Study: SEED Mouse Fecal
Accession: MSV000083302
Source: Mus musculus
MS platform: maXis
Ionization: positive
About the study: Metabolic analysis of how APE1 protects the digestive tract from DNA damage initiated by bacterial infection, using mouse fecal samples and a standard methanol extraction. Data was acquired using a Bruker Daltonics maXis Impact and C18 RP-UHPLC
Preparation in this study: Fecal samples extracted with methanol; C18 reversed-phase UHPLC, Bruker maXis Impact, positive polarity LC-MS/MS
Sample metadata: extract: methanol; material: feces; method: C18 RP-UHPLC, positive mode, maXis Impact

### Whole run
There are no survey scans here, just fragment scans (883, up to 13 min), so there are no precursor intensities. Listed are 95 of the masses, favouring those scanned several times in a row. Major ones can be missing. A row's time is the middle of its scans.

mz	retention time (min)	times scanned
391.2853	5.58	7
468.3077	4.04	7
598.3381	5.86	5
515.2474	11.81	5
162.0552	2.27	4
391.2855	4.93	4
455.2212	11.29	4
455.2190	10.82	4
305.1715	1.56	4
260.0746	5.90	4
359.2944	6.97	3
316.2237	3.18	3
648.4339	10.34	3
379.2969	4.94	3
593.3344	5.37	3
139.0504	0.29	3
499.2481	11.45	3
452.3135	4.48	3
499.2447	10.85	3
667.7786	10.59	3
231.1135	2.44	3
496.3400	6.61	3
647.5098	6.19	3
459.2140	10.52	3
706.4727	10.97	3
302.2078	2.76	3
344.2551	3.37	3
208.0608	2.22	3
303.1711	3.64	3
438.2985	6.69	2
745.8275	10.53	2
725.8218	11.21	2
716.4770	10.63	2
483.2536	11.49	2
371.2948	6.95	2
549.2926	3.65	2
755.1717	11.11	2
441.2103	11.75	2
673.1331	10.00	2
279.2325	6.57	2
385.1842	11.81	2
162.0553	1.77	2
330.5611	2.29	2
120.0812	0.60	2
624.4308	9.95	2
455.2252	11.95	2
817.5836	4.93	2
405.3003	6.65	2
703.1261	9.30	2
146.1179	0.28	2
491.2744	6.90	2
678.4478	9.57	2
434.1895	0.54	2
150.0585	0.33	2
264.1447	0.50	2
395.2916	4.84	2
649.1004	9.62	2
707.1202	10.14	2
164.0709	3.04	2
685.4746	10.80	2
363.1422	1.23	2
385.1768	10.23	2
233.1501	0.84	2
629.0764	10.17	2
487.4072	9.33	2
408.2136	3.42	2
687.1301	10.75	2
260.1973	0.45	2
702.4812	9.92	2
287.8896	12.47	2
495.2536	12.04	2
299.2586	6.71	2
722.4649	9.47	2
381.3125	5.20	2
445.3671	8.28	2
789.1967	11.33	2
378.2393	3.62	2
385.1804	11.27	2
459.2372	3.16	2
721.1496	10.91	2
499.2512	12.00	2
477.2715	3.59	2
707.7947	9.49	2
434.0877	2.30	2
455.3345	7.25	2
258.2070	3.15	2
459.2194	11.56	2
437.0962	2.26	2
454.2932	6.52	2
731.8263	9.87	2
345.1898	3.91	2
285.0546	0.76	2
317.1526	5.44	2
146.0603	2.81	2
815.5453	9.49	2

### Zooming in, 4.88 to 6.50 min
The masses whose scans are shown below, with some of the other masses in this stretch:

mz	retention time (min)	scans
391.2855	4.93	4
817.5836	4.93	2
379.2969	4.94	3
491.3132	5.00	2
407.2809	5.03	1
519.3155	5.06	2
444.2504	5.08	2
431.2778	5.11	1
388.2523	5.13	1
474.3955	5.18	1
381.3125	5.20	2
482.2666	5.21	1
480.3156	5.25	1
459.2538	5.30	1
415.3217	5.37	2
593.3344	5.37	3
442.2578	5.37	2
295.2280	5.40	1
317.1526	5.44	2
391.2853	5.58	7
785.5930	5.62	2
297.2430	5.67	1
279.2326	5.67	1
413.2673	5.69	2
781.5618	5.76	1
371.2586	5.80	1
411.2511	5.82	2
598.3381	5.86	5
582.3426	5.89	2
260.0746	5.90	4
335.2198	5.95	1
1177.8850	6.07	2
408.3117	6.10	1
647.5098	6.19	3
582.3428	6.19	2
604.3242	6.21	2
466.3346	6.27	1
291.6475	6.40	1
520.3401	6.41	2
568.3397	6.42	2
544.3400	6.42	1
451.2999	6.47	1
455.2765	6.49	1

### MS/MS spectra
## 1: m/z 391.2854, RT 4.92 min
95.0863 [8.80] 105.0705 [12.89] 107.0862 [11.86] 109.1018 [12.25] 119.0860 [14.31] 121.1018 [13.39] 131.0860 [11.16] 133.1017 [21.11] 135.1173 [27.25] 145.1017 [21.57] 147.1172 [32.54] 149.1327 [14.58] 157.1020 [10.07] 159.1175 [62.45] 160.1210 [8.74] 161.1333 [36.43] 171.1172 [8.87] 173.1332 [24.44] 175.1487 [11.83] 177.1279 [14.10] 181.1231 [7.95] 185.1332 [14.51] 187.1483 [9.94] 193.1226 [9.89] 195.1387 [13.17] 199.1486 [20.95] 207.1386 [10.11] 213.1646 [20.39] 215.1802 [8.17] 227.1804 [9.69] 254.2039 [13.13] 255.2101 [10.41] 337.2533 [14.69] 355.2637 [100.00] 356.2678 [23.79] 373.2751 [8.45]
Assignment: Likely formula C24H38O4 ([M+H]+, ion C24H39O4+). (p = 0.81). Class: Steroids and steroid derivatives.
Peaks: 95.0863 C7H11+ | 105.0705 C8H9+ | 107.0862 C8H11+ | 109.1018 C8H13+ | 119.0860 C9H11+ | 121.1018 C9H13+ | 131.0860 C10H11+ | 133.1017 C10H13+ | 135.1173 C10H15+ | 145.1017 C11H13+ | 147.1172 C11H15+ | 149.1327 C11H17+ | 157.1020 C12H13+ | 159.1175 C12H15+ | 161.1333 C12H17+ | 171.1172 C13H15+ | 173.1332 C13H17+ | 175.1487 C13H19+ | 177.1279 C12H17O+ | 181.1231 C11H17O2+ | 185.1332 C14H17+ | 187.1483 C14H19+ | 193.1226 C12H17O2+ | 195.1387 C12H19O2+ | 199.1486 C15H19+ | 207.1386 C13H19O2+ | 213.1646 C16H21+ | 215.1802 C16H23+ | 227.1804 C17H23+ | 254.2039 C19H26+• | 337.2533 C24H33O+ (3 H2O lost) | 355.2637 C24H35O2+ (2 H2O lost) | 373.2751 C24H37O3+ (H2O lost)
Ranked candidates: CC(CCC(=O)O)C1CCC2C3CC(=O)C4CC(O)CCC4(C)C3CCC12C as [M+H]+ 0.16 | 3beta,7beta-Dihydroxychol-5-en-24-oic Acid, CC(CCC(=O)O)C1CCC2C3C(O)C=C4CC(O)CCC4(C)C3CCC12C as [M+H]+ 0.06 | Muricholic acid, CC(CCC(=O)O)C1CCC2C3C(O)C(O)C4CC(O)CCC4(C)C3CCC12C as [M+H-H2O]+ 0.04 | 12alpha-hydroxy-3-oxo-5beta-cholan-24-oate, CC(CCC(=O)O)C1CCC2C3CCC4CC(=O)CCC4(C)C3CC(O)C12C as [M+H]+ 0.04 | something else 0.70

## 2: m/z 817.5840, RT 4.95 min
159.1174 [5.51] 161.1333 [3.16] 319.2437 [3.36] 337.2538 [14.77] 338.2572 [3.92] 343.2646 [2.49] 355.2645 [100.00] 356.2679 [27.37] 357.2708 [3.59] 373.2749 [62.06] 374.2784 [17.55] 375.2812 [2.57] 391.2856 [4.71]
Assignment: Ion formula C48H81O10+; adduct and structure open. (p = 1.00). Class: Steroids and steroid derivatives.
Peaks: 159.1174 C12H15+ | 337.2538 C24H33O+ | 355.2645 C24H35O2+ | 373.2749 C24H37O3+ | 391.2856 C24H39O4+

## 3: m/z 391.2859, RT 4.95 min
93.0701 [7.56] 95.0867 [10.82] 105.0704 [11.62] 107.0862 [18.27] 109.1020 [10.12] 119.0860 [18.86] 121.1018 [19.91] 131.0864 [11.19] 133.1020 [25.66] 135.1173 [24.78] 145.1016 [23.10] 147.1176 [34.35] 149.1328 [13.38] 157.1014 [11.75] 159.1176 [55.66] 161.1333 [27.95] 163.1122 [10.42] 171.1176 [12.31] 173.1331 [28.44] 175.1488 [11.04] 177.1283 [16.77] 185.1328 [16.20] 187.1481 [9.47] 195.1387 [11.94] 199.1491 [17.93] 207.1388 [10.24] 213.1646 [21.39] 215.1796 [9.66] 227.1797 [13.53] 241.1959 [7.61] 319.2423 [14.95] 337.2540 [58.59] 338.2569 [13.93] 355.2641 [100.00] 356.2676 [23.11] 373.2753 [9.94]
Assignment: Likely formula C24H38O4 ([M+H]+, ion C24H39O4+). (p = 0.80). Class: Steroids and steroid derivatives.
Peaks: 93.0701 C7H9+ | 95.0867 C7H11+ | 105.0704 C8H9+ | 107.0862 C8H11+ | 109.1020 C8H13+ | 119.0860 C9H11+ | 121.1018 C9H13+ | 131.0864 C10H11+ | 133.1020 C10H13+ | 135.1173 C10H15+ | 145.1016 C11H13+ | 147.1176 C11H15+ | 149.1328 C11H17+ | 157.1014 C12H13+ | 159.1176 C12H15+ | 161.1333 C12H17+ | 163.1122 C11H15O+ | 171.1176 C13H15+ | 173.1331 C13H17+ | 175.1488 C13H19+ | 177.1283 C12H17O+ | 185.1328 C14H17+ | 187.1481 C14H19+ | 195.1387 C12H19O2+ | 199.1491 C15H19+ | 207.1388 C13H19O2+ | 213.1646 C16H21+ | 215.1796 C16H23+ | 227.1797 C17H23+ | 241.1959 C18H25+ | 319.2423 C24H31+ | 337.2540 C24H33O+ (3 H2O lost) | 355.2641 C24H35O2+ (2 H2O lost) | 373.2753 C24H37O3+ (H2O lost)
Ranked candidates: CC(CCC(=O)O)C1CCC2C3CC(=O)C4CC(O)CCC4(C)C3CCC12C as [M+H]+ 0.16 | 3beta,7beta-Dihydroxychol-5-en-24-oic Acid, CC(CCC(=O)O)C1CCC2C3C(O)C=C4CC(O)CCC4(C)C3CCC12C as [M+H]+ 0.06 | Muricholic acid, CC(CCC(=O)O)C1CCC2C3C(O)C(O)C4CC(O)CCC4(C)C3CCC12C as [M+H-H2O]+ 0.04 | 12alpha-hydroxy-3-oxo-5beta-cholan-24-oate, CC(CCC(=O)O)C1CCC2C3CCC4CC(=O)CCC4(C)C3CC(O)C12C as [M+H]+ 0.04 | something else 0.70

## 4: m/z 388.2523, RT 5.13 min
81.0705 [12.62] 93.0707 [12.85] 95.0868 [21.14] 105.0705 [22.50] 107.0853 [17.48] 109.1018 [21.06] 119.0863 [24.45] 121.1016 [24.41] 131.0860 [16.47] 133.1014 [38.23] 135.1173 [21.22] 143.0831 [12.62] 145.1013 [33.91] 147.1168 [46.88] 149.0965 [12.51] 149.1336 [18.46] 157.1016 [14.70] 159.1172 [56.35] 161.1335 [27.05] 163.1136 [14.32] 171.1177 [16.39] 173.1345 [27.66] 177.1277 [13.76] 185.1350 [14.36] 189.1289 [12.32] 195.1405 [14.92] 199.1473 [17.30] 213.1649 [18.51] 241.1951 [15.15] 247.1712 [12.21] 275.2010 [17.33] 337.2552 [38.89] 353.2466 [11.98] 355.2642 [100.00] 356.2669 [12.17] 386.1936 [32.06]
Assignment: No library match. No confident formula. Low-mass fragments fit 171.1177 C13H15+, 161.1335 C12H17+, 159.1172 C12H15+, 157.1016 C12H13+, 149.1336 C11H17+, 149.0965 C10H13O+, 147.1168 C11H15+, 145.1013 C11H13+, 135.1173 C10H15+, 133.1014 C10H13+, 131.0860 C10H11+, 121.1016 C9H13+, 119.0863 C9H11+, 109.1018 C8H13+, 107.0853 C8H11+, 105.0705 C8H9+, 93.0707 C7H9+, 81.0705 C6H9+.

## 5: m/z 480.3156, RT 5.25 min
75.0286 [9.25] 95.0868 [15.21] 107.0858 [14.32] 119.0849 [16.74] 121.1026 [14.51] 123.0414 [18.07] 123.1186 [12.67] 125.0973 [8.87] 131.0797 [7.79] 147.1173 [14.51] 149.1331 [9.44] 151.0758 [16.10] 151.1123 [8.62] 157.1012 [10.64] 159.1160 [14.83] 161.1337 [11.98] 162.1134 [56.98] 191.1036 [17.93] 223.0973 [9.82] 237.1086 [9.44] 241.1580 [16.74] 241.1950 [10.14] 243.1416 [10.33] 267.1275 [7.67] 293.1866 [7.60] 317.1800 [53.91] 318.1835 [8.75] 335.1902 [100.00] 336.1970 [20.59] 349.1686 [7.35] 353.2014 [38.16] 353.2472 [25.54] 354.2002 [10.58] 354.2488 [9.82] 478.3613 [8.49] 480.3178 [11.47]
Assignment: Best ion formula, uncertain: C27H46NO4S+. The call may need more than this one scan.

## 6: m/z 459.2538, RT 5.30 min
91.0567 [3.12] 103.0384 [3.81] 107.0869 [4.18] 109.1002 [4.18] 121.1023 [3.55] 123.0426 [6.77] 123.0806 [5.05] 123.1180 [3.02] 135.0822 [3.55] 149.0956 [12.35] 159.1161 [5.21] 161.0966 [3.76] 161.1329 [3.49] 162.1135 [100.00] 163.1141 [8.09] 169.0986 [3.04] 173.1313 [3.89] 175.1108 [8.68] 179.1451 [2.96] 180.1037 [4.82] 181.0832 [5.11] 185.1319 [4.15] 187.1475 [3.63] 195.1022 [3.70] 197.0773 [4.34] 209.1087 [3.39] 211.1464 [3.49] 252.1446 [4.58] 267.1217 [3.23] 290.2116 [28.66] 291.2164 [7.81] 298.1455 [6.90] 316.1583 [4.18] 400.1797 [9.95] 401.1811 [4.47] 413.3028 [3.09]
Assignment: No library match. No confident formula. Low-mass fragments fit 162.1135 C7H16NO3+, 123.0806 C8H11O+.

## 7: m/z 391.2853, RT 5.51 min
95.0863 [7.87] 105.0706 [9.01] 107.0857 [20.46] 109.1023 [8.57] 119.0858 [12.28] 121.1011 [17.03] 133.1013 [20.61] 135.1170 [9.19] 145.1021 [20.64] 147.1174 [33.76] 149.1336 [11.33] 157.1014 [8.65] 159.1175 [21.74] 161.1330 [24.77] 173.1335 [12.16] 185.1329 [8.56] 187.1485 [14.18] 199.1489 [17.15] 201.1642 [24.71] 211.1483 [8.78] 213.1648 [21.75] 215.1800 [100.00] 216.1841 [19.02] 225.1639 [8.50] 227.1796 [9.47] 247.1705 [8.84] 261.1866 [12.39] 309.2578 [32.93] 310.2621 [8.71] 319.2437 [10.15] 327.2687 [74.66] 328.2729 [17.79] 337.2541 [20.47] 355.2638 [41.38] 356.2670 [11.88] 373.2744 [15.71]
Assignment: C24H38O4, seen as [M+H]+. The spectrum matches 12-Ketolithocholic acid, CC(CCC(=O)O)C1CCC2C3CCC4CC(O)CCC4(C)C3CC(=O)C12C (MSI level 2). Class: Lipids and lipid-like molecules > Steroids and steroid derivatives.
Peaks: 95.0863 C7H11+ | 105.0706 C8H9+ | 107.0857 C8H11+ | 109.1023 C8H13+ | 119.0858 C9H11+ | 121.1011 C9H13+ | 133.1013 C10H13+ | 135.1170 C10H15+ | 145.1021 C11H13+ | 147.1174 C11H15+ | 149.1336 C11H17+ | 157.1014 C12H13+ | 159.1175 C12H15+ | 161.1330 C12H17+ | 173.1335 C13H17+ | 185.1329 C14H17+ | 187.1485 C14H19+ | 199.1489 C15H19+ | 201.1642 C15H21+ | 211.1483 C16H19+ | 213.1648 C16H21+ | 215.1800 C16H23+ | 227.1796 C17H23+ | 247.1705 C16H23O2+ | 261.1866 C17H25O2+ | 309.2578 C23H33+ | 319.2437 C24H31+ | 327.2687 C23H35O+ (CH2O2 + H2O lost) | 337.2541 C24H33O+ (3 H2O lost) | 355.2638 C24H35O2+ (2 H2O lost) | 373.2744 C24H37O3+ (H2O lost)

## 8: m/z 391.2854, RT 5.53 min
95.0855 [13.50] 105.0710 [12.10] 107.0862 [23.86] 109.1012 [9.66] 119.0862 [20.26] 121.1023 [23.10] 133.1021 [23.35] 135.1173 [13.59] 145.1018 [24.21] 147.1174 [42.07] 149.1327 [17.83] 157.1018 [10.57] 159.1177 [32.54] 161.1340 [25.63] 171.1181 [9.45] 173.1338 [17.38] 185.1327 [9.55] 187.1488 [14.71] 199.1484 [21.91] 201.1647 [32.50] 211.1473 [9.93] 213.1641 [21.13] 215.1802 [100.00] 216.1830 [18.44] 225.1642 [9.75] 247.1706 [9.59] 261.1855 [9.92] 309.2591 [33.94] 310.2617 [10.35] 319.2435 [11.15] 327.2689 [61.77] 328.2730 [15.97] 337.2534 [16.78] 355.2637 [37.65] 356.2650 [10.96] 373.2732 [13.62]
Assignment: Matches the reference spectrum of 12-Ketolithocholic acid. Formula C24H38O4, ion [M+H]+, structure CC(CCC(=O)O)C1CCC2C3CCC4CC(O)CCC4(C)C3CC(=O)C12C. No standard was run, so an isomer is possible. Compound class: Lipids and lipid-like molecules / Steroids and steroid derivatives.
Peaks: 95.0855 C7H11+ | 105.0710 C8H9+ | 107.0862 C8H11+ | 109.1012 C8H13+ | 119.0862 C9H11+ | 121.1023 C9H13+ | 133.1021 C10H13+ | 135.1173 C10H15+ | 145.1018 C11H13+ | 147.1174 C11H15+ | 149.1327 C11H17+ | 157.1018 C12H13+ | 159.1177 C12H15+ | 161.1340 C12H17+ | 171.1181 C13H15+ | 173.1338 C13H17+ | 185.1327 C14H17+ | 187.1488 C14H19+ | 199.1484 C15H19+ | 201.1647 C15H21+ | 213.1641 C16H21+ | 215.1802 C16H23+ | 247.1706 C16H23O2+ | 261.1855 C17H25O2+ | 309.2591 C23H33+ | 319.2435 C24H31+ | 327.2689 C23H35O+ (CH2O2 + H2O lost) | 337.2534 C24H33O+ (3 H2O lost) | 355.2637 C24H35O2+ (2 H2O lost)

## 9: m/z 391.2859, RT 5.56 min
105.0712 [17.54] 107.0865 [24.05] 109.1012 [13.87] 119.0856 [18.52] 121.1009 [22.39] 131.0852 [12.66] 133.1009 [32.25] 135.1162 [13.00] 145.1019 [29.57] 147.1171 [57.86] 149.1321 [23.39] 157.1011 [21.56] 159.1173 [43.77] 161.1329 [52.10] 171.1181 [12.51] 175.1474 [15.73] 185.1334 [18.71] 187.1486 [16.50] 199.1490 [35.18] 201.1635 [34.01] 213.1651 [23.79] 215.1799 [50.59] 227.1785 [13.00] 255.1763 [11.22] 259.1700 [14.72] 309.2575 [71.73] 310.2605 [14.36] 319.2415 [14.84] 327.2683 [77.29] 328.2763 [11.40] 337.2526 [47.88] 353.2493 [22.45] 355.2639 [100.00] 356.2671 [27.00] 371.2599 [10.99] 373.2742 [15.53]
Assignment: 12-Ketolithocholic acid, C24H38O4, [M+H]+, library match (level 2). SMILES C12(C)C(=O)CC3C(CCC4CC(O)CCC43C)C1CCC2C(C)CCC(=O)O. (Steroids and steroid derivatives).
Peaks: 105.0712 C8H9+ | 107.0865 C8H11+ | 109.1012 C8H13+ | 119.0856 C9H11+ | 121.1009 C9H13+ | 131.0852 C10H11+ | 133.1009 C10H13+ | 145.1019 C11H13+ | 147.1171 C11H15+ | 149.1321 C11H17+ | 157.1011 C12H13+ | 159.1173 C12H15+ | 161.1329 C12H17+ | 171.1181 C13H15+ | 185.1334 C14H17+ | 187.1486 C14H19+ | 199.1490 C15H19+ | 201.1635 C15H21+ | 213.1651 C16H21+ | 215.1799 C16H23+ | 259.1700 C17H23O2+ | 327.2683 C23H35O+ (CH2O2 + H2O lost) | 328.2763 C23H36O+• | 337.2526 C24H33O+ (3 H2O lost) | 355.2639 C24H35O2+ (2 H2O lost) | 373.2742 C24H37O3+ (H2O lost)

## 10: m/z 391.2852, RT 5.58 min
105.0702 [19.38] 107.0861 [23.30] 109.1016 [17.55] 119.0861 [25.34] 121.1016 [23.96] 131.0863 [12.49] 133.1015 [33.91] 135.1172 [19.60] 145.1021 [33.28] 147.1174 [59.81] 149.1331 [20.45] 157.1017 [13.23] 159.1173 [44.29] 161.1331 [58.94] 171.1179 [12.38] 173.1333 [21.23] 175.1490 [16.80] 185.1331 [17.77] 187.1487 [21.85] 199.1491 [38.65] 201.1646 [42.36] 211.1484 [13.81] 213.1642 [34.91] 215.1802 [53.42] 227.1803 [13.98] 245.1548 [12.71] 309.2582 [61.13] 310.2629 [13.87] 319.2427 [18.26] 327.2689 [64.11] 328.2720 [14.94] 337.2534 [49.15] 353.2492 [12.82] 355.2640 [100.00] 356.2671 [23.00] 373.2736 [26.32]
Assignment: Level 2: 12-Ketolithocholic acid | C24H38O4 | [M+H]+ | CC(CCC(=O)O)C1CCC2C3CCC4CC(O)CCC4(C)C3CC(=O)C12C. Compound class: Lipids and lipid-like molecules / Steroids and steroid derivatives.
Peaks: 105.0702 C8H9+ | 107.0861 C8H11+ | 109.1016 C8H13+ | 119.0861 C9H11+ | 121.1016 C9H13+ | 131.0863 C10H11+ | 133.1015 C10H13+ | 135.1172 C10H15+ | 145.1021 C11H13+ | 147.1174 C11H15+ | 149.1331 C11H17+ | 157.1017 C12H13+ | 159.1173 C12H15+ | 161.1331 C12H17+ | 171.1179 C13H15+ | 173.1333 C13H17+ | 175.1490 C13H19+ | 185.1331 C14H17+ | 187.1487 C14H19+ | 199.1491 C15H19+ | 201.1646 C15H21+ | 211.1484 C16H19+ | 213.1642 C16H21+ | 215.1802 C16H23+ | 227.1803 C17H23+ | 245.1548 C16H21O2+ | 309.2582 C23H33+ | 319.2427 C24H31+ | 327.2689 C23H35O+ (CH2O2 + H2O lost) | 337.2534 C24H33O+ (3 H2O lost) | 355.2640 C24H35O2+ (2 H2O lost)

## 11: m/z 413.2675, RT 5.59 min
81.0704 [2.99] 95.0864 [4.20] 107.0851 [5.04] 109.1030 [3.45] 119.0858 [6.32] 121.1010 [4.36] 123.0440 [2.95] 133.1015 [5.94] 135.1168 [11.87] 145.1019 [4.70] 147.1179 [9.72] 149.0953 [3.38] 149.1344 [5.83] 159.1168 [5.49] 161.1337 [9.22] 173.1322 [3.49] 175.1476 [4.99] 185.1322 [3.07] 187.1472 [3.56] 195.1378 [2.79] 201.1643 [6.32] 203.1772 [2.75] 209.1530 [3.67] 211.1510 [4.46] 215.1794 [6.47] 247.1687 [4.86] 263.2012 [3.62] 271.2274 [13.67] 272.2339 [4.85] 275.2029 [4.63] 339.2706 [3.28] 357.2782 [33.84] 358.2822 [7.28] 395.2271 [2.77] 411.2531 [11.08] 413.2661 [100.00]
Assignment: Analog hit: Deoxycholic acid | CC(CCC(=O)O)C1CCC2C3CCC4CC(O)CCC4(C)C3CC(O)C12C | [M+Na]+ | delta -2.0157 | -H2. (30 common, 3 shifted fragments) So [M+Na]+ of C24H38O4. The link is tentative.
Peaks: 95.0864 C7H11+ | 107.0851 C8H11+ | 119.0858 C9H11+ | 121.1010 C9H13+ | 133.1015 C10H13+ | 135.1168 C10H15+ | 145.1019 C11H13+ | 147.1179 C11H15+ | 159.1168 C12H15+ | 161.1337 C12H17+ | 173.1322 C13H17+ | 185.1322 C14H17+ | 195.1378 C12H19O2+ | 201.1643 C15H21+ | 215.1794 C16H23+ | 247.1687 C14H24NaO2+ | 263.2012 C17H27O2+ | 339.2706 C24H35O+ | 357.2782 C22H38NaO2+ (C2O2 lost) | 413.2661 C24H38NaO4+ precursor

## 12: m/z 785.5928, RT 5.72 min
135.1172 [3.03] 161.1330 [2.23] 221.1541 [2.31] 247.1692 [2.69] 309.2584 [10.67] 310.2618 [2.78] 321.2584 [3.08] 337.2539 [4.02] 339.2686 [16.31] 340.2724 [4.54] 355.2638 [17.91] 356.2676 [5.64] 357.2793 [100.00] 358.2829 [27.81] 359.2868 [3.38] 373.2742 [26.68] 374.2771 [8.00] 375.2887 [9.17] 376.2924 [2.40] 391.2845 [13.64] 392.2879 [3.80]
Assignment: Ion formula C48H81O8+; adduct and structure open. (p = 1.00). Class: Steroids and steroid derivatives.
Peaks: 309.2584 C23H33+ | 337.2539 C24H33O+ | 339.2686 C24H35O+ | 355.2638 C24H35O2+ | 357.2793 C24H37O2+ | 373.2742 C24H37O3+ | 391.2845 C24H39O4+

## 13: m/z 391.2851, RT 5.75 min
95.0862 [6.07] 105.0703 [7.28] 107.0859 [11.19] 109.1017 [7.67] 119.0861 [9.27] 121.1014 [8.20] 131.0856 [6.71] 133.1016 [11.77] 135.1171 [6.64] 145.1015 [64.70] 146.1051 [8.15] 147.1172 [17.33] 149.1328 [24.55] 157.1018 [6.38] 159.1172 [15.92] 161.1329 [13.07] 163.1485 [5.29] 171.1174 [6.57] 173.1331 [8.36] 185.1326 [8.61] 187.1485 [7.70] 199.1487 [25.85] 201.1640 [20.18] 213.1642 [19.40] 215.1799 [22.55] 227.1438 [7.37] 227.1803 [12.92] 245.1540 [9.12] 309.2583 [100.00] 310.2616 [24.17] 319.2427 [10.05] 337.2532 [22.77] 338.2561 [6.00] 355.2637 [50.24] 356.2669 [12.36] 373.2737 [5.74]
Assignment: 12-Ketolithocholic acid, C24H38O4, [M+H]+, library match (level 2). SMILES CC(CCC(=O)O)C1CCC2C3CCC4CC(O)CCC4(C)C3CC(=O)C12C. (Lipids and lipid-like molecules > Steroids and steroid derivatives).
Peaks: 95.0862 C7H11+ | 105.0703 C8H9+ | 107.0859 C8H11+ | 109.1017 C8H13+ | 119.0861 C9H11+ | 121.1014 C9H13+ | 131.0856 C10H11+ | 133.1016 C10H13+ | 135.1171 C10H15+ | 145.1015 C11H13+ | 147.1172 C11H15+ | 149.1328 C11H17+ | 157.1018 C12H13+ | 159.1172 C12H15+ | 161.1329 C12H17+ | 163.1485 C12H19+ | 171.1174 C13H15+ | 173.1331 C13H17+ | 185.1326 C14H17+ | 187.1485 C14H19+ | 199.1487 C15H19+ | 201.1640 C15H21+ | 213.1642 C16H21+ | 215.1799 C16H23+ | 227.1803 C17H23+ | 245.1540 C16H21O2+ | 309.2583 C23H33+ | 319.2427 C24H31+ | 337.2532 C24H33O+ (3 H2O lost) | 355.2637 C24H35O2+ (2 H2O lost) | 373.2737 C24H37O3+ (H2O lost)

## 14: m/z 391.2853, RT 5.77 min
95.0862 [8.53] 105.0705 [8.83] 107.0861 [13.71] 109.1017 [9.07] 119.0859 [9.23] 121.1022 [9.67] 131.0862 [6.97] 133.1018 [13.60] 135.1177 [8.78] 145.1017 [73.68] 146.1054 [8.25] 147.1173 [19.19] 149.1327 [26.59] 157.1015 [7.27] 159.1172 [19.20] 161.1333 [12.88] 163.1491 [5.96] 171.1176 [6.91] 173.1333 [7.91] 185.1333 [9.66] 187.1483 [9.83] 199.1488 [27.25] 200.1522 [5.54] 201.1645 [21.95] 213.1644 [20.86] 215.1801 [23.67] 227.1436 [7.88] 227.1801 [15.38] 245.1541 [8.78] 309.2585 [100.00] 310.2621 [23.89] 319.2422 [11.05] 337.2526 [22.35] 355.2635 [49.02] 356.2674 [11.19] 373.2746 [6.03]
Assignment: [M+H]+ of 12-Ketolithocholic acid (C24H38O4); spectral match. CC(CCC(=O)O)C1CCC2C3CCC4CC(O)CCC4(C)C3CC(=O)C12C No standard was run, so an isomer is possible. (Lipids and lipid-like molecules / Steroids and steroid derivatives).
Peaks: 95.0862 C7H11+ | 105.0705 C8H9+ | 107.0861 C8H11+ | 109.1017 C8H13+ | 119.0859 C9H11+ | 121.1022 C9H13+ | 131.0862 C10H11+ | 133.1018 C10H13+ | 135.1177 C10H15+ | 145.1017 C11H13+ | 147.1173 C11H15+ | 149.1327 C11H17+ | 157.1015 C12H13+ | 159.1172 C12H15+ | 161.1333 C12H17+ | 163.1491 C12H19+ | 171.1176 C13H15+ | 173.1333 C13H17+ | 185.1333 C14H17+ | 187.1483 C14H19+ | 199.1488 C15H19+ | 201.1645 C15H21+ | 213.1644 C16H21+ | 215.1801 C16H23+ | 227.1801 C17H23+ | 245.1541 C16H21O2+ | 309.2585 C23H33+ | 319.2422 C24H31+ | 337.2526 C24H33O+ (3 H2O lost) | 355.2635 C24H35O2+ (2 H2O lost) | 373.2746 C24H37O3+ (H2O lost)

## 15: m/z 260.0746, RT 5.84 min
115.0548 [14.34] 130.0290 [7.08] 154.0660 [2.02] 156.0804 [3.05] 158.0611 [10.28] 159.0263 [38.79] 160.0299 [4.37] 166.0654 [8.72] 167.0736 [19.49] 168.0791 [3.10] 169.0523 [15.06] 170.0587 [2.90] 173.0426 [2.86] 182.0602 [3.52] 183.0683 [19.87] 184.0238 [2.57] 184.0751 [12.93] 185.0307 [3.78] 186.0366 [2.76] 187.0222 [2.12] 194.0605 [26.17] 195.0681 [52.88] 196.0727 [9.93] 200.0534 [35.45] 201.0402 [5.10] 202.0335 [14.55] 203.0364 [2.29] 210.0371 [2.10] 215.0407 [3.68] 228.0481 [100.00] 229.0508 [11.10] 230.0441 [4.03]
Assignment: Ion formula C14H14NO2S+; adduct and structure open. (p = 0.99).
Peaks: 115.0548 C9H7+ | 158.0611 C10H8NO+ | 159.0263 C10H7S+ | 166.0654 C12H8N+ (C2H6O2S lost) | 167.0736 C12H9N+• | 169.0523 C11H7NO+• | 183.0683 C12H9NO+• | 194.0605 C13H8NO+ | 195.0681 C13H9NO+• | 200.0534 C12H10NS+ (C2H4O2 lost) | 202.0335 C11H8NOS+ (C3H6O lost) | 228.0481 C13H10NOS+ (CH4O lost)

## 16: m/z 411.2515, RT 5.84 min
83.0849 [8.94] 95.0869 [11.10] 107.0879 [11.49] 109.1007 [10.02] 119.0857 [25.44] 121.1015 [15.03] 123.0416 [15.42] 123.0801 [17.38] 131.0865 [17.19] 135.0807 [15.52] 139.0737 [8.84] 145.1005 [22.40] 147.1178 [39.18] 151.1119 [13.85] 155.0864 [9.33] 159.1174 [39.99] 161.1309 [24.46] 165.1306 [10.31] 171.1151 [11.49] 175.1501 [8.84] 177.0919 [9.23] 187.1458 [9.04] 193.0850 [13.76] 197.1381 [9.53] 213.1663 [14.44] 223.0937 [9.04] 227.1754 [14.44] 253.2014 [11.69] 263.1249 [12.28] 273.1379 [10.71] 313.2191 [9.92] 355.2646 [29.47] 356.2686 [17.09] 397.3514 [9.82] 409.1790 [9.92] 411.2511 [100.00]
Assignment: Ion formula C24H36NaO4+; adduct and structure open. (p = 0.94).
Peaks: 83.0849 C6H11+ | 95.0869 C7H11+ | 109.1007 C8H13+ | 119.0857 C9H11+ | 121.1015 C9H13+ | 123.0801 C8H11O+ | 131.0865 C10H11+ | 135.0807 C9H11O+ | 139.0737 C6H12NaO2+ | 147.1178 C11H15+ | 151.1119 C10H15O+ | 155.0864 C12H11+ | 159.1174 C12H15+ | 177.0919 C11H13O2+ | 193.0850 C9H14NaO3+ | 411.2511 C24H36NaO4+ precursor

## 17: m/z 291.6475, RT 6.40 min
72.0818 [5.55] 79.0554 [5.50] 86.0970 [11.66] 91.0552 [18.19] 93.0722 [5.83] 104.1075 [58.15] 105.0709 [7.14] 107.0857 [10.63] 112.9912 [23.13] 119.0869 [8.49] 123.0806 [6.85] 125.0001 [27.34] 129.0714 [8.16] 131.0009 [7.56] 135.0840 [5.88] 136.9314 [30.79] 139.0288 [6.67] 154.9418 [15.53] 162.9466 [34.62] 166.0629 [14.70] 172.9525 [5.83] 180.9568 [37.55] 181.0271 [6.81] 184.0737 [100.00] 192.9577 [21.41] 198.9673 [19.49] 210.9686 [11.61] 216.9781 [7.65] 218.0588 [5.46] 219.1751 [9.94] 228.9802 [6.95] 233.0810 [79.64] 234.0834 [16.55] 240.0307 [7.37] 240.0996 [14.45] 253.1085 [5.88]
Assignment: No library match. No confident formula. Low-mass fragments fit 86.0970 C5H12N+.

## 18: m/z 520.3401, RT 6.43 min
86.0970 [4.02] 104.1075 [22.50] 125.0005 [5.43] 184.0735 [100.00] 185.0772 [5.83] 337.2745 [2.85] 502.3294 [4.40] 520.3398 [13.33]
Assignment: Level 3: LPC 18:2 | C26H50NO7P | [M+H]+. Double-bond position and branching are not determined.
Peaks: 86.0970 C5H12N+ | 104.1075 C5H14NO+ | 125.0005 C2H6O4P+ | 184.0735 C5H15NO4P+ | 502.3294 C26H49NO6P+ (H2O lost) | 520.3398 C26H51NO7P+ precursor

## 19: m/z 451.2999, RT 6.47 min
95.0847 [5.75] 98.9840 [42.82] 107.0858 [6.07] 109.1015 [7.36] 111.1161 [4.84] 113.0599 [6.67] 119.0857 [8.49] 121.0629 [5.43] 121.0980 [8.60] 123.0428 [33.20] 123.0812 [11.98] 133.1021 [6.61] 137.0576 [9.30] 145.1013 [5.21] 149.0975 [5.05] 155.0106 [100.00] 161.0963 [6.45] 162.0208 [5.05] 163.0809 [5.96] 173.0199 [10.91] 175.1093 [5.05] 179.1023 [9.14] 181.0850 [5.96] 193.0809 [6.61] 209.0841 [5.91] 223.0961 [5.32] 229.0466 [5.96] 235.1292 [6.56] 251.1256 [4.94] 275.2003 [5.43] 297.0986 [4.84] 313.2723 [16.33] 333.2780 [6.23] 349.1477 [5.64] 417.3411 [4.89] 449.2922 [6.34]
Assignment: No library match. No confident formula. Low-mass fragments fit 145.1013 C11H13+, 133.1021 C10H13+, 123.0812 C8H11O+, 121.0980 C4H13N2O2+, 119.0857 C9H11+, 113.0599 C6H9O2+, 109.1015 C8H13+, 107.0858 C8H11+.

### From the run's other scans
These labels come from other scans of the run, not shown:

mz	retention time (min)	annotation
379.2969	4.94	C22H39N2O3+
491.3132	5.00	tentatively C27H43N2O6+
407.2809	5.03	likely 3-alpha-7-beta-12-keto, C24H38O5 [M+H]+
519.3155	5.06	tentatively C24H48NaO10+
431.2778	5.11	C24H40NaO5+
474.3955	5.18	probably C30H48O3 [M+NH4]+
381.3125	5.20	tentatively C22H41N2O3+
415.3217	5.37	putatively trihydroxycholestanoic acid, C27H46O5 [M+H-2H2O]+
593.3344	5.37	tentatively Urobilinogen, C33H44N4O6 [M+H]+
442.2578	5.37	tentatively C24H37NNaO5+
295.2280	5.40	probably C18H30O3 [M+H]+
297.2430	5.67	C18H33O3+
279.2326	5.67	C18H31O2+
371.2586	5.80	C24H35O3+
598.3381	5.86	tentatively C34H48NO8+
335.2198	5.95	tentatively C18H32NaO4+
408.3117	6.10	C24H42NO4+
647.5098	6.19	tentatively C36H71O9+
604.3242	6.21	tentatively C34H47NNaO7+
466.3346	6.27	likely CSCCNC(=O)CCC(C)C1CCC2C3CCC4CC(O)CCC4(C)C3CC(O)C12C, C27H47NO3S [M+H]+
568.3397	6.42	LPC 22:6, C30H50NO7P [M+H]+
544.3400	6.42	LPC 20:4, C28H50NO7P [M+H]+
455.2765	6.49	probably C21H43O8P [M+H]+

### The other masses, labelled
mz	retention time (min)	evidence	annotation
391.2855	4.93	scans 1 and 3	probably C24H38O4 [M+H]+
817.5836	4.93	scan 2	C48H81O10+
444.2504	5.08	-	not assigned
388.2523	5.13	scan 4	not assigned
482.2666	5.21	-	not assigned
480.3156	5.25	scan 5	tentatively C27H46NO4S+
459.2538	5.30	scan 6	not assigned
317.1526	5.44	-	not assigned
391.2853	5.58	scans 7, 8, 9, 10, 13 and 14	putatively 12-Ketolithocholic acid, C24H38O4 [M+H]+
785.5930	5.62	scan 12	C48H81O8+
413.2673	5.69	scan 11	probably C24H38O4 [M+Na]+
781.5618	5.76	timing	probably [2M+H]+ of the molecule that gives 413.2673 (C24H38O4)
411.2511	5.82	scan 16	C24H36NaO4+
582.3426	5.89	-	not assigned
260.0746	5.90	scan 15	C14H14NO2S+
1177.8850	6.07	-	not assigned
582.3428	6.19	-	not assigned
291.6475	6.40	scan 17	not assigned
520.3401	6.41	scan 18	LPC 18:2, C26H50NO7P [M+H]+
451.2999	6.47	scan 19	not assigned

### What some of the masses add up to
- At 5.69 min, 2 masses probably come from one molecule, C24H38O4: 413.2673 [M+Na]+ and 781.5618 [2M+H]+.